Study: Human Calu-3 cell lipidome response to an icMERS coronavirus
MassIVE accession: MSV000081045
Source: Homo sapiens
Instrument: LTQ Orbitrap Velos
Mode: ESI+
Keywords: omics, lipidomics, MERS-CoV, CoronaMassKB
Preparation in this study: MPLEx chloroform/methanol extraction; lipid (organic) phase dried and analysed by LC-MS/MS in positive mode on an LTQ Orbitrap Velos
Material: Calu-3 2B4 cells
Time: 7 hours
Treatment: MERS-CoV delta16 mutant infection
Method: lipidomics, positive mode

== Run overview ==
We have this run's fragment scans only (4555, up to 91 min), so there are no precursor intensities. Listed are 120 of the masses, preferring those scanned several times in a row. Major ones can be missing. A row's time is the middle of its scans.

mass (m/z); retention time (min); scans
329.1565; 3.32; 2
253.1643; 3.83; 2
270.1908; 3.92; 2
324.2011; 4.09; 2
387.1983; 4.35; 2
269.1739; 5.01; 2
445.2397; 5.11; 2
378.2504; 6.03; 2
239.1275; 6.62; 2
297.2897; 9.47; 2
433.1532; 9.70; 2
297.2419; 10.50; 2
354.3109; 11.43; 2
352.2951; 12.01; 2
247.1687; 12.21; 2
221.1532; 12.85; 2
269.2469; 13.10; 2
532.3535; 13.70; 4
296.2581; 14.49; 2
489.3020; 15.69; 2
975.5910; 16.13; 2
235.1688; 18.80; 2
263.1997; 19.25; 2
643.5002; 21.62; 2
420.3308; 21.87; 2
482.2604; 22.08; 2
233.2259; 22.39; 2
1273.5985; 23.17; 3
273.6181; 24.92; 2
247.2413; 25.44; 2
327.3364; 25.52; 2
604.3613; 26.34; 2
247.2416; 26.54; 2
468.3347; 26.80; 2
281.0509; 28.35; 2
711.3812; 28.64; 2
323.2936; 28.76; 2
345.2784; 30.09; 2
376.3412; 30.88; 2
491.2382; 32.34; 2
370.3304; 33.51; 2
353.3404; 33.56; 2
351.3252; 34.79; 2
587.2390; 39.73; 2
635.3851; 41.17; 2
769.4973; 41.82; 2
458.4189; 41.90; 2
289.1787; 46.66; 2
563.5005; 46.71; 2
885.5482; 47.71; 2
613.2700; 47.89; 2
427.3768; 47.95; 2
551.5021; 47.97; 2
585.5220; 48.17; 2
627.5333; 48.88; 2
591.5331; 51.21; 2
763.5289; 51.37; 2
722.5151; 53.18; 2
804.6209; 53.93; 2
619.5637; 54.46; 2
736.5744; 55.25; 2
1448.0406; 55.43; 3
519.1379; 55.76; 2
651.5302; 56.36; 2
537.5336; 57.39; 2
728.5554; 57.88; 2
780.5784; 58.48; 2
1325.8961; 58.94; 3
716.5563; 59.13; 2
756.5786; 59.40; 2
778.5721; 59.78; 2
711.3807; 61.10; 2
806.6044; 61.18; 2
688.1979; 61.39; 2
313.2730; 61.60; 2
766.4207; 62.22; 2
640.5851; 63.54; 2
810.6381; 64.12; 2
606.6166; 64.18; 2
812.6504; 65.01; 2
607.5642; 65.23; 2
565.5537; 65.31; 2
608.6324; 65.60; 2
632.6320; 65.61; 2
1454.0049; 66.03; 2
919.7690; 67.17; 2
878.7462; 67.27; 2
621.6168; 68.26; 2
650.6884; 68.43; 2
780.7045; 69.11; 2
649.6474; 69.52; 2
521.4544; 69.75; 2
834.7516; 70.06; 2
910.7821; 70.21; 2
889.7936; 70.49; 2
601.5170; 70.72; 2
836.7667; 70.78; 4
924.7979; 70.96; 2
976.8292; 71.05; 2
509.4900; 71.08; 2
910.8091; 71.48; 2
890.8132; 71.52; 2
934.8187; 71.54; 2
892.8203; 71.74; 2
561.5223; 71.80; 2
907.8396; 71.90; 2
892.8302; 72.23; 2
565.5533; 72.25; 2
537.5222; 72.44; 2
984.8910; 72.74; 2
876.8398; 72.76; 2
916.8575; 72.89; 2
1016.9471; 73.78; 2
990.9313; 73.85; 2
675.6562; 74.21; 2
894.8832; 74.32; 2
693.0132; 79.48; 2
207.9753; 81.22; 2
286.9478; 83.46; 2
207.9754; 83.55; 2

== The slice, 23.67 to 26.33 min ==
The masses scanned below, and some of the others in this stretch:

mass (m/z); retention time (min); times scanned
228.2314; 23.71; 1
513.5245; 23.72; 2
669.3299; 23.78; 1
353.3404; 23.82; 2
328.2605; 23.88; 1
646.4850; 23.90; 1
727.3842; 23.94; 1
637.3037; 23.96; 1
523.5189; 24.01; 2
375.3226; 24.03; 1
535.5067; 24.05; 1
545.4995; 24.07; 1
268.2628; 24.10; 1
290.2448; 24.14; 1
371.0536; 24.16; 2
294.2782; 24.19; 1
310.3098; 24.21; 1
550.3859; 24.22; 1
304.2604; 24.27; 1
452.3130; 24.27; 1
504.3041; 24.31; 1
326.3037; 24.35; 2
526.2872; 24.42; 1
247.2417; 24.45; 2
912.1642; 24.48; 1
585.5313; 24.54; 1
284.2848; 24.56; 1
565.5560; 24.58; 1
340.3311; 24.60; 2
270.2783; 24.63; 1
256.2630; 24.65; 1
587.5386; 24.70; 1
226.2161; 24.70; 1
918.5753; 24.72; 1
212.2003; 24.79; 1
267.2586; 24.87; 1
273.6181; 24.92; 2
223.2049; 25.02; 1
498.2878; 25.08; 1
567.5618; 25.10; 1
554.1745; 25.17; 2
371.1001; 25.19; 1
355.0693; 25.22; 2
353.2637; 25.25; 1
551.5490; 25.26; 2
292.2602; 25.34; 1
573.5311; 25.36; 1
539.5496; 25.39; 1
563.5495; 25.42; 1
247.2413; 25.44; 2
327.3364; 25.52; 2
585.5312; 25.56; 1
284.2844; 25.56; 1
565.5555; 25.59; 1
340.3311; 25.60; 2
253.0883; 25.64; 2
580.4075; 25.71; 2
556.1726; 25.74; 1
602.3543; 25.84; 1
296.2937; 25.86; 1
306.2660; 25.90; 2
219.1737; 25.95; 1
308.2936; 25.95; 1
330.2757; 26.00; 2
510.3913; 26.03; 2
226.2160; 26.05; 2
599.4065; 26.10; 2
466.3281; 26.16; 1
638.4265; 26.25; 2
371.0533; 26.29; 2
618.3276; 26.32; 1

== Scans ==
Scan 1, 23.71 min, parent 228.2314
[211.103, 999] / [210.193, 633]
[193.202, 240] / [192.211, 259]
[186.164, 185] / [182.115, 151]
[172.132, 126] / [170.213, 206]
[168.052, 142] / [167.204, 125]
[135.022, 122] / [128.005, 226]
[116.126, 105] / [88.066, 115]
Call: Best ion formula, uncertain: C14H30NO+. Much of the strong signal is not assigned to this ion.

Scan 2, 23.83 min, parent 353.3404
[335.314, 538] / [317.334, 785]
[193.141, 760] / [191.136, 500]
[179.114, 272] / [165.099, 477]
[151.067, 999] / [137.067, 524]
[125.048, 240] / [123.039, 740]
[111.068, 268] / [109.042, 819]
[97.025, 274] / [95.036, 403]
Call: Composition C23H45O2+; not identified further. A better scan would help confirm this. Much of the strong signal is not assigned to this ion.

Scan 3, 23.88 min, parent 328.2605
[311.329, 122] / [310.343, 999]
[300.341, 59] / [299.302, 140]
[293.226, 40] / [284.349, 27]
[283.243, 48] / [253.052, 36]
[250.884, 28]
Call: Composition C20H35NNaO+; not identified further. Another ion of the same compound would help confirm this. Much of the strong signal is not assigned to this ion.

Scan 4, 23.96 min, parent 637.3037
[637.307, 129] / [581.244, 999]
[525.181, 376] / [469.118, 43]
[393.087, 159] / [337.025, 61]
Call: Mass differences fit C4H8 to 581.244. Tentative formulas, best first: C27H50NaO15+, score 0.40.

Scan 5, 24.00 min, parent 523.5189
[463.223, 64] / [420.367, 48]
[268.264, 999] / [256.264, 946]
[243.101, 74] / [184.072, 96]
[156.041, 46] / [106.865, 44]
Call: Likely formula C33H66N2O2 ([M+H]+, ion C33H67N2O2+). Confidence 0.83. Class: Fatty Acyls.
Structure candidates for C33H66N2O2 [M+H]+, most likely first:
  48% N-[(hexadecanoylamino)methyl]hexadecanamide, CCCCCCCCCCCCCCCC(=O)NCNC(=O)CCCCCCCCCCCCCCC
  52% none of these
Annotated peaks:
  256.264 C16H34NO+
  268.264 C17H34NO+

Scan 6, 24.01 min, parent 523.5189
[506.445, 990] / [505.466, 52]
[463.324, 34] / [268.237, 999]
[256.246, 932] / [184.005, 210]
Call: Composition C33H67N2O2+; not identified further. A better scan would help confirm this. Much of the strong signal is not assigned to this ion.

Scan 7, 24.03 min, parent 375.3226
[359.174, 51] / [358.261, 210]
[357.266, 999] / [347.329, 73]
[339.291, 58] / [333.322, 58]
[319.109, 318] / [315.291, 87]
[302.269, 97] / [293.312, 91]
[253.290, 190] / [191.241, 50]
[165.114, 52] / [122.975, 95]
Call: Composition C23H44NaO2+; not identified further. Another ion of the same compound would help confirm this.

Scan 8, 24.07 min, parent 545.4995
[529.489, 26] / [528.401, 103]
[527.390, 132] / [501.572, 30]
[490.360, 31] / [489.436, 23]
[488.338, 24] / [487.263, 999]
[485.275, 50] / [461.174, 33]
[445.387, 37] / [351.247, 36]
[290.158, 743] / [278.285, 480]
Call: Appears at about the same time as scan 5, and the two masses fit one molecule, C33H66N2O2, as [M+H]+ there and [M+Na]+ here. That would make the ion C33H66N2NaO2+.

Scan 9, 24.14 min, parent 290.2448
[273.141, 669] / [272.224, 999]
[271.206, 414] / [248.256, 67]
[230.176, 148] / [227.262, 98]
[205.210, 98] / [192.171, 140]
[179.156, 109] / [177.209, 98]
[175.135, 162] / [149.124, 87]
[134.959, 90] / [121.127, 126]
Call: Best ion formula, uncertain: C17H33NNaO+. Another ion of the same compound would help confirm this. Much of the strong signal is not assigned to this ion.

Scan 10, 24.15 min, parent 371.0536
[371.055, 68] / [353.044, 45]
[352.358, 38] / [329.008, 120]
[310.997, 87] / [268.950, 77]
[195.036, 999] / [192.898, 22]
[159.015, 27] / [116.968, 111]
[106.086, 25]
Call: Likely metal adduct ion. Confidence 0.78.

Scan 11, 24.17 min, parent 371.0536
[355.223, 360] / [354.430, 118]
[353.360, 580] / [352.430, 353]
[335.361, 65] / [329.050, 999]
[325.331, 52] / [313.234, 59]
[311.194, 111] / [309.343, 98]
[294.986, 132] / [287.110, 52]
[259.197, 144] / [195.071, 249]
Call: Likely metal adduct ion. A better scan would help confirm this. Confidence 0.76.

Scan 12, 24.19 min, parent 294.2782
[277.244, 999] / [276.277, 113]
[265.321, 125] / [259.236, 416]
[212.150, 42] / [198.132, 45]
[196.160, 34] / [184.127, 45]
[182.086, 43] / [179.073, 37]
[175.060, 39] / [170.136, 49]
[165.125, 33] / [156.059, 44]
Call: Composition C19H36NO+; not identified further. A better scan would help confirm this. Much of the strong signal is not assigned to this ion.

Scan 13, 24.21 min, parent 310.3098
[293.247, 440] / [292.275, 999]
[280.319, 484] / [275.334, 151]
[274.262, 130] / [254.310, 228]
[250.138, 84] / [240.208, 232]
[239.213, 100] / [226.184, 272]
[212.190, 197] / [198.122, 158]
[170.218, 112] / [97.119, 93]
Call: Best ion formula, uncertain: C20H40NO+. A better scan would help confirm this. Much of the strong signal is not assigned to this ion.

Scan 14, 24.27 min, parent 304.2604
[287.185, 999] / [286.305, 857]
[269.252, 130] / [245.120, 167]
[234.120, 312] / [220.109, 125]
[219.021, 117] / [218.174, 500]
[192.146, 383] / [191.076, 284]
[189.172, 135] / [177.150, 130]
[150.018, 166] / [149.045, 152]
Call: Best ion formula, uncertain: C18H35NNaO+. Another ion of the same compound would help confirm this. Much of the strong signal is not assigned to this ion.

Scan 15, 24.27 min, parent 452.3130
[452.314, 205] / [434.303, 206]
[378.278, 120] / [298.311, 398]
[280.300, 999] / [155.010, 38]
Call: Tentatively the lipid LPE O-17:1 (C22H46NO6P, [M+H]+). Confidence 0.64.
Annotated peaks:
  280.300 C19H38N+
  298.311 C19H40NO+
  378.278 C19H41NO4P+ (loss of C3H6O2)
  434.303 C22H45NO5P+ (loss of H2O)
  452.314 precursor

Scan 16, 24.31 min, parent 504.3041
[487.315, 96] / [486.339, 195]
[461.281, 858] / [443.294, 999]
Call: Best ion formula, uncertain: C23H48NNaO7P+. A better scan would help confirm this. Much of the strong signal is not assigned to this ion.

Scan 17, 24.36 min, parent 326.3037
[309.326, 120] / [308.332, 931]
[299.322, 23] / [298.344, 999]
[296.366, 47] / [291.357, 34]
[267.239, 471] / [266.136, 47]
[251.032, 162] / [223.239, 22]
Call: Composition C20H40NO2+; not identified further. A better scan would help confirm this. Much of the strong signal is not assigned to this ion.

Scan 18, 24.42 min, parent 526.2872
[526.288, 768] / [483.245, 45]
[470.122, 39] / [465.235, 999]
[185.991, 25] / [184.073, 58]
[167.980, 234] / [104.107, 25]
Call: Tentative formulas, best first: C27H41N3NaO6+, score 0.11.

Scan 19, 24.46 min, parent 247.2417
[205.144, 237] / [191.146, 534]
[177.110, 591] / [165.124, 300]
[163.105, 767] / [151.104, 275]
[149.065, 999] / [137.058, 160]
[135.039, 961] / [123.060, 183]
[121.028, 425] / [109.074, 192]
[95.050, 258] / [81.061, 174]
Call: Composition C18H31+; not identified further. A better scan would help confirm this. Much of the strong signal is not assigned to this ion.

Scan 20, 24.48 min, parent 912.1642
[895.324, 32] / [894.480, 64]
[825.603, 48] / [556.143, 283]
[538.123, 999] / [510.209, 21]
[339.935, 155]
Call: [M+H]+ of C27H44N7O20P3S; a weak lead is 3-Hydroxy-3-methylglutaryl-CoA, CC(O)(CC(=O)O)CC(=O)SCCNC(=O)CCNC(=O)C(O)C(C)(C)COP(=O)(O)OP(=O)(O)OCC1OC(n2cnc3c(N)ncnc32)C(O)C1OP(=O)(O)O or something close to it. A better scan would help confirm this. Confidence 0.69.
Structure candidates for C27H44N7O20P3S [M+H]+, most likely first:
  35% 3-Hydroxy-3-methylglutaryl-CoA, CC(O)(CC(=O)O)CC(=O)SCCNC(=O)CCNC(=O)C(O)C(C)(C)COP(=O)(O)OP(=O)(O)OCC1OC(n2cnc3c(N)ncnc32)C(O)C1OP(=O)(O)O
  6% 3-Hydroxyadipyl-CoA, CC(C)(COP(=O)(O)OP(=O)(O)OCC1OC(n2cnc3c(N)ncnc32)C(O)C1OP(=O)(O)O)C(O)C(=O)NCCC(=O)NCCSC(=O)CC(O)CCC(=O)O
  3% 2-hydroxyadipoyl-CoA, CC(C)(COP(=O)(O)OP(=O)(O)OCC1OC(n2cnc3c(N)ncnc32)C(O)C1OP(=O)(O)O)C(O)C(=O)NCCC(=O)NCCSC(=O)C(O)CCCC(=O)O
  56% none of these

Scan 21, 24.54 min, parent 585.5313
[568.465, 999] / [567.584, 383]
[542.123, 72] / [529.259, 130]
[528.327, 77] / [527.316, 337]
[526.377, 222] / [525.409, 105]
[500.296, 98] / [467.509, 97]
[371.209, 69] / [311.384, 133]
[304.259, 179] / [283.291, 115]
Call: Composition C36H70N2NaO2+; not identified further. Another ion of the same compound would help confirm this. Much of the strong signal is not assigned to this ion.

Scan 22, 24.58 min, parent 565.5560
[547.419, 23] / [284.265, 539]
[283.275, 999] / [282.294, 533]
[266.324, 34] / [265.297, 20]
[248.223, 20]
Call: Best ion formula, uncertain: C36H71N2O2+. What was isolated is the M+2 isotope of that ion.

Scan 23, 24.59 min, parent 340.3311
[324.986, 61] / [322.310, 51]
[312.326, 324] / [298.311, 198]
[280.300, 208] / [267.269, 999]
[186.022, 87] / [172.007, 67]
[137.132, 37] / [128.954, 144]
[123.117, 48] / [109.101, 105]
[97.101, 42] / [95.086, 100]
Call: By mass alone: 109.101 C8H13+, 95.086 C7H11+. Tentative formulas, best first: C20H42N3O+, score 0.47.

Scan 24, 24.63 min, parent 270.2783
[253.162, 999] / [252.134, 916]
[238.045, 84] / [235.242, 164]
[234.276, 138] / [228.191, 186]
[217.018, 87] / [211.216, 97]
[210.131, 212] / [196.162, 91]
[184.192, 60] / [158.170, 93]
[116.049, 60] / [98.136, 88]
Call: Best ion formula, uncertain: C17H36NO+.

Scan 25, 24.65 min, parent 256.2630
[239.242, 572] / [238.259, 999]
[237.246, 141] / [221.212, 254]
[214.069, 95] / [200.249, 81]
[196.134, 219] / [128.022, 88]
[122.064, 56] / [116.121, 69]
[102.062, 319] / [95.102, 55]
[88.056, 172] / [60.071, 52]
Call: Best ion formula, uncertain: C16H34NO+.

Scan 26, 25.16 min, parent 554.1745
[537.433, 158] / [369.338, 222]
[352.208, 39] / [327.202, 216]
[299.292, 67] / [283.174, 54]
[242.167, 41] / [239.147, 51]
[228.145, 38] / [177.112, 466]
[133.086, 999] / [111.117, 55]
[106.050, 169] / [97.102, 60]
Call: By mass alone: 133.086 C6H13O3+, 111.117 C8H15+, 106.050 C3H8NO3+, 97.102 C7H13+.

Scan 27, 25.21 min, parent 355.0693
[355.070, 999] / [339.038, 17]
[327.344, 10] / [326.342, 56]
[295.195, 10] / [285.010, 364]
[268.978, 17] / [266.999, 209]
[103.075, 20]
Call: Likely siloxane background ion. Confidence 0.95.

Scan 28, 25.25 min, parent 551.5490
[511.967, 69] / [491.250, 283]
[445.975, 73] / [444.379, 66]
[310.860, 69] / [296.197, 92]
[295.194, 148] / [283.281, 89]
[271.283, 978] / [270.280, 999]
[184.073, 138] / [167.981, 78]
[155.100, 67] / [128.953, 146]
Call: Composition C35H71N2O2+; not identified further. A better scan would help confirm this. Much of the strong signal is not assigned to this ion.

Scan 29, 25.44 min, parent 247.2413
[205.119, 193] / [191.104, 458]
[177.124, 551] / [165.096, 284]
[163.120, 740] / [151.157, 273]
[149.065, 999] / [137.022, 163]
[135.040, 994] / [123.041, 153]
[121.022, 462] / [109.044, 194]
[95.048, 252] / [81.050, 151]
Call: Composition C18H31+; not identified further. A better scan would help confirm this. Much of the strong signal is not assigned to this ion.

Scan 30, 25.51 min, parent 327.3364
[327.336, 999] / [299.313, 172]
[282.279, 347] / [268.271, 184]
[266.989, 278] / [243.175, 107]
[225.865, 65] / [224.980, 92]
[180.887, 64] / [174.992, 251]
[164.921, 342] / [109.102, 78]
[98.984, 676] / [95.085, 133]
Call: Composition C20H43N2O+; not identified further. A better scan would help confirm this.

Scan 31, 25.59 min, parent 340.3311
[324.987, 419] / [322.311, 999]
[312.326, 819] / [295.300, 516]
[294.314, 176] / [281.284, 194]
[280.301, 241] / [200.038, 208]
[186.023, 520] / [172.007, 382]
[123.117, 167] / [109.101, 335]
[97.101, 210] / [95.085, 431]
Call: By mass alone: 123.117 C9H15+, 109.101 C8H13+, 97.101 C7H13+, 95.085 C7H11+.

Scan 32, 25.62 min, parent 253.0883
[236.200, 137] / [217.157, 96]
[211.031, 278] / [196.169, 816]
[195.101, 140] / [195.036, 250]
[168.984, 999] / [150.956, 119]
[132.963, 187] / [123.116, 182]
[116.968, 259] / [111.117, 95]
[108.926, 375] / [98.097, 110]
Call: By mass alone: 123.116 C9H15+, 111.117 C8H15+.

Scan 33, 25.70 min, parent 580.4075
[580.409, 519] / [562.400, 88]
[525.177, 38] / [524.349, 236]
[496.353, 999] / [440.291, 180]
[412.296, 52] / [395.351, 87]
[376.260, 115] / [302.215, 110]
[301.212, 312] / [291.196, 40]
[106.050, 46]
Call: Best ion formula, uncertain: C35H54N3O4+. Confidence 0.61.
Annotated peaks:
  106.050 C3H8NO3+
  291.196 C18H27O3+
  301.212 C15H29N2O4+
  376.260 C21H34N3O3+
  395.351 C25H47O3+
  412.296 C25H38N3O2+
  440.291 C26H38N3O3+
  496.353 C30H46N3O3+ (loss of C5H8O)
  524.349 C31H46N3O4+ (loss of C4H8)
  562.400 C35H52N3O3+ (loss of H2O)
  580.409 precursor

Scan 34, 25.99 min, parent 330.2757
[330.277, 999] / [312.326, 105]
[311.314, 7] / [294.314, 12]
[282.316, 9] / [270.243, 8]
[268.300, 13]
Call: Composition C20H37NNaO+; not identified further. Another ion of the same compound would help confirm this.

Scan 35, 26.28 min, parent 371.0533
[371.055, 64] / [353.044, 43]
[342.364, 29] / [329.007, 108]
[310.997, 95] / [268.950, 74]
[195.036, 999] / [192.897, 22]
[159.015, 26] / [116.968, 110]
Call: Likely metal adduct ion. Confidence 0.78.

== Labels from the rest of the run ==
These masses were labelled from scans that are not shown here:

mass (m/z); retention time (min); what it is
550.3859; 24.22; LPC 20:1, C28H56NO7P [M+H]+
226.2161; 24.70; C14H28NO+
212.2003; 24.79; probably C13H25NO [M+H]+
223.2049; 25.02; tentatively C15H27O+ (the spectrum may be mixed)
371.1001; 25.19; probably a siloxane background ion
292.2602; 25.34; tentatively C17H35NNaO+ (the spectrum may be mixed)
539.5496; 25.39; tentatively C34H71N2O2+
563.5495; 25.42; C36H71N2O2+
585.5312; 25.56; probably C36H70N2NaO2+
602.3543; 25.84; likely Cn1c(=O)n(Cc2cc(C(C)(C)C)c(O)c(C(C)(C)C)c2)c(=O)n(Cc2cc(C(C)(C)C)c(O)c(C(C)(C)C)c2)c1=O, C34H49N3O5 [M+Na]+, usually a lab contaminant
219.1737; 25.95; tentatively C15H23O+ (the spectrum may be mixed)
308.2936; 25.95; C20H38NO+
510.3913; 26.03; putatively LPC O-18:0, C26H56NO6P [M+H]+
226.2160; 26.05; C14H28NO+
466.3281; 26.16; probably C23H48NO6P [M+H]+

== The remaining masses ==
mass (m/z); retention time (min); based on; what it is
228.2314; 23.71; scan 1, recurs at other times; tentatively C14H30NO+ (the spectrum may be mixed) (perhaps background, or a peak's tail)
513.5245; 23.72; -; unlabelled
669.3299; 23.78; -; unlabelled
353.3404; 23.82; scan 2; probably C23H45O2+ (the spectrum may be mixed)
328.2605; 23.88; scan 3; probably C20H35NNaO+ (the spectrum may be mixed)
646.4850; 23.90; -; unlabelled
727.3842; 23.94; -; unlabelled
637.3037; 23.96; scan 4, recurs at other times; unlabelled (perhaps background, or a peak's tail)
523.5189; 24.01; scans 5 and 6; probably C33H66N2O2 [M+H]+
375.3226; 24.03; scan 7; probably C23H44NaO2+
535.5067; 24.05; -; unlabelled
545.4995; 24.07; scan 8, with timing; probably [M+Na]+ of the molecule that gives 523.5189 (C33H66N2O2)
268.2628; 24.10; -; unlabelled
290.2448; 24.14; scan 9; tentatively C17H33NNaO+ (the spectrum may be mixed)
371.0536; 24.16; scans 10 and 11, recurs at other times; probably a metal adduct ion (perhaps background, or a peak's tail)
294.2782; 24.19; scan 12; probably C19H36NO+ (the spectrum may be mixed)
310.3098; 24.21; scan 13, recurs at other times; tentatively C20H40NO+ (the spectrum may be mixed) (perhaps background, or a peak's tail)
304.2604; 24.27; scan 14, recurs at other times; tentatively C18H35NNaO+ (the spectrum may be mixed) (perhaps background, or a peak's tail)
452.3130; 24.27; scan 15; tentatively LPE O-17:1, C22H46NO6P [M+H]+
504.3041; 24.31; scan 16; tentatively C23H48NNaO7P+ (the spectrum may be mixed)
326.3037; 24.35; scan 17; probably C20H40NO2+ (the spectrum may be mixed)
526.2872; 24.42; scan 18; unlabelled
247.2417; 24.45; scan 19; probably C18H31+ (the spectrum may be mixed)
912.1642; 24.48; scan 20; tentatively 3-Hydroxy-3-methylglutaryl-CoA or an isomer, C27H44N7O20P3S [M+H]+
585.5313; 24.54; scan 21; probably C36H70N2NaO2+ (the spectrum may be mixed)
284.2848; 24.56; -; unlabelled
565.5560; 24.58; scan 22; perhaps an isotope peak of C36H71N2O2+
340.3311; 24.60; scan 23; unlabelled
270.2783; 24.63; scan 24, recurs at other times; tentatively C17H36NO+ (perhaps background, or a peak's tail)
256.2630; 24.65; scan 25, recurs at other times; tentatively C16H34NO+ (perhaps background, or a peak's tail)
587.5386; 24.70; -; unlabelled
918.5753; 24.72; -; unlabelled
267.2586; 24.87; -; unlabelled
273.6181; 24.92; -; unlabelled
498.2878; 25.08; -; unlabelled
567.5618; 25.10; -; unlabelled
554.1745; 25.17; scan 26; unlabelled
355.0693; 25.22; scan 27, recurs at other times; probably a siloxane background ion (perhaps background, or a peak's tail)
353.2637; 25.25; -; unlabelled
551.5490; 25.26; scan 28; probably C35H71N2O2+ (the spectrum may be mixed)
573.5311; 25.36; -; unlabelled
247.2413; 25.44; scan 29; probably C18H31+ (the spectrum may be mixed)
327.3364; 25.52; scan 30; probably C20H43N2O+
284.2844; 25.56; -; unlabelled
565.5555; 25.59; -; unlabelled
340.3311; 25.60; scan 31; unlabelled
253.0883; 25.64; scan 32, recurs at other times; unlabelled (perhaps background, or a peak's tail)
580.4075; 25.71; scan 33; tentatively C35H54N3O4+
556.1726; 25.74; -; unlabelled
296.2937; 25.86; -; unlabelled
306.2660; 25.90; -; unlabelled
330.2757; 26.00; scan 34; probably C20H37NNaO+
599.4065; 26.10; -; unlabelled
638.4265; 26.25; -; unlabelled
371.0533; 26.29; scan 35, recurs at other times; probably a metal adduct ion (perhaps background, or a peak's tail)
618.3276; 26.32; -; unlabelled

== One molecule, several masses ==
- At 24.01 min, 2 masses probably come from one molecule, C33H66N2O2: 523.5189 [M+H]+ and 545.4995 [M+Na]+.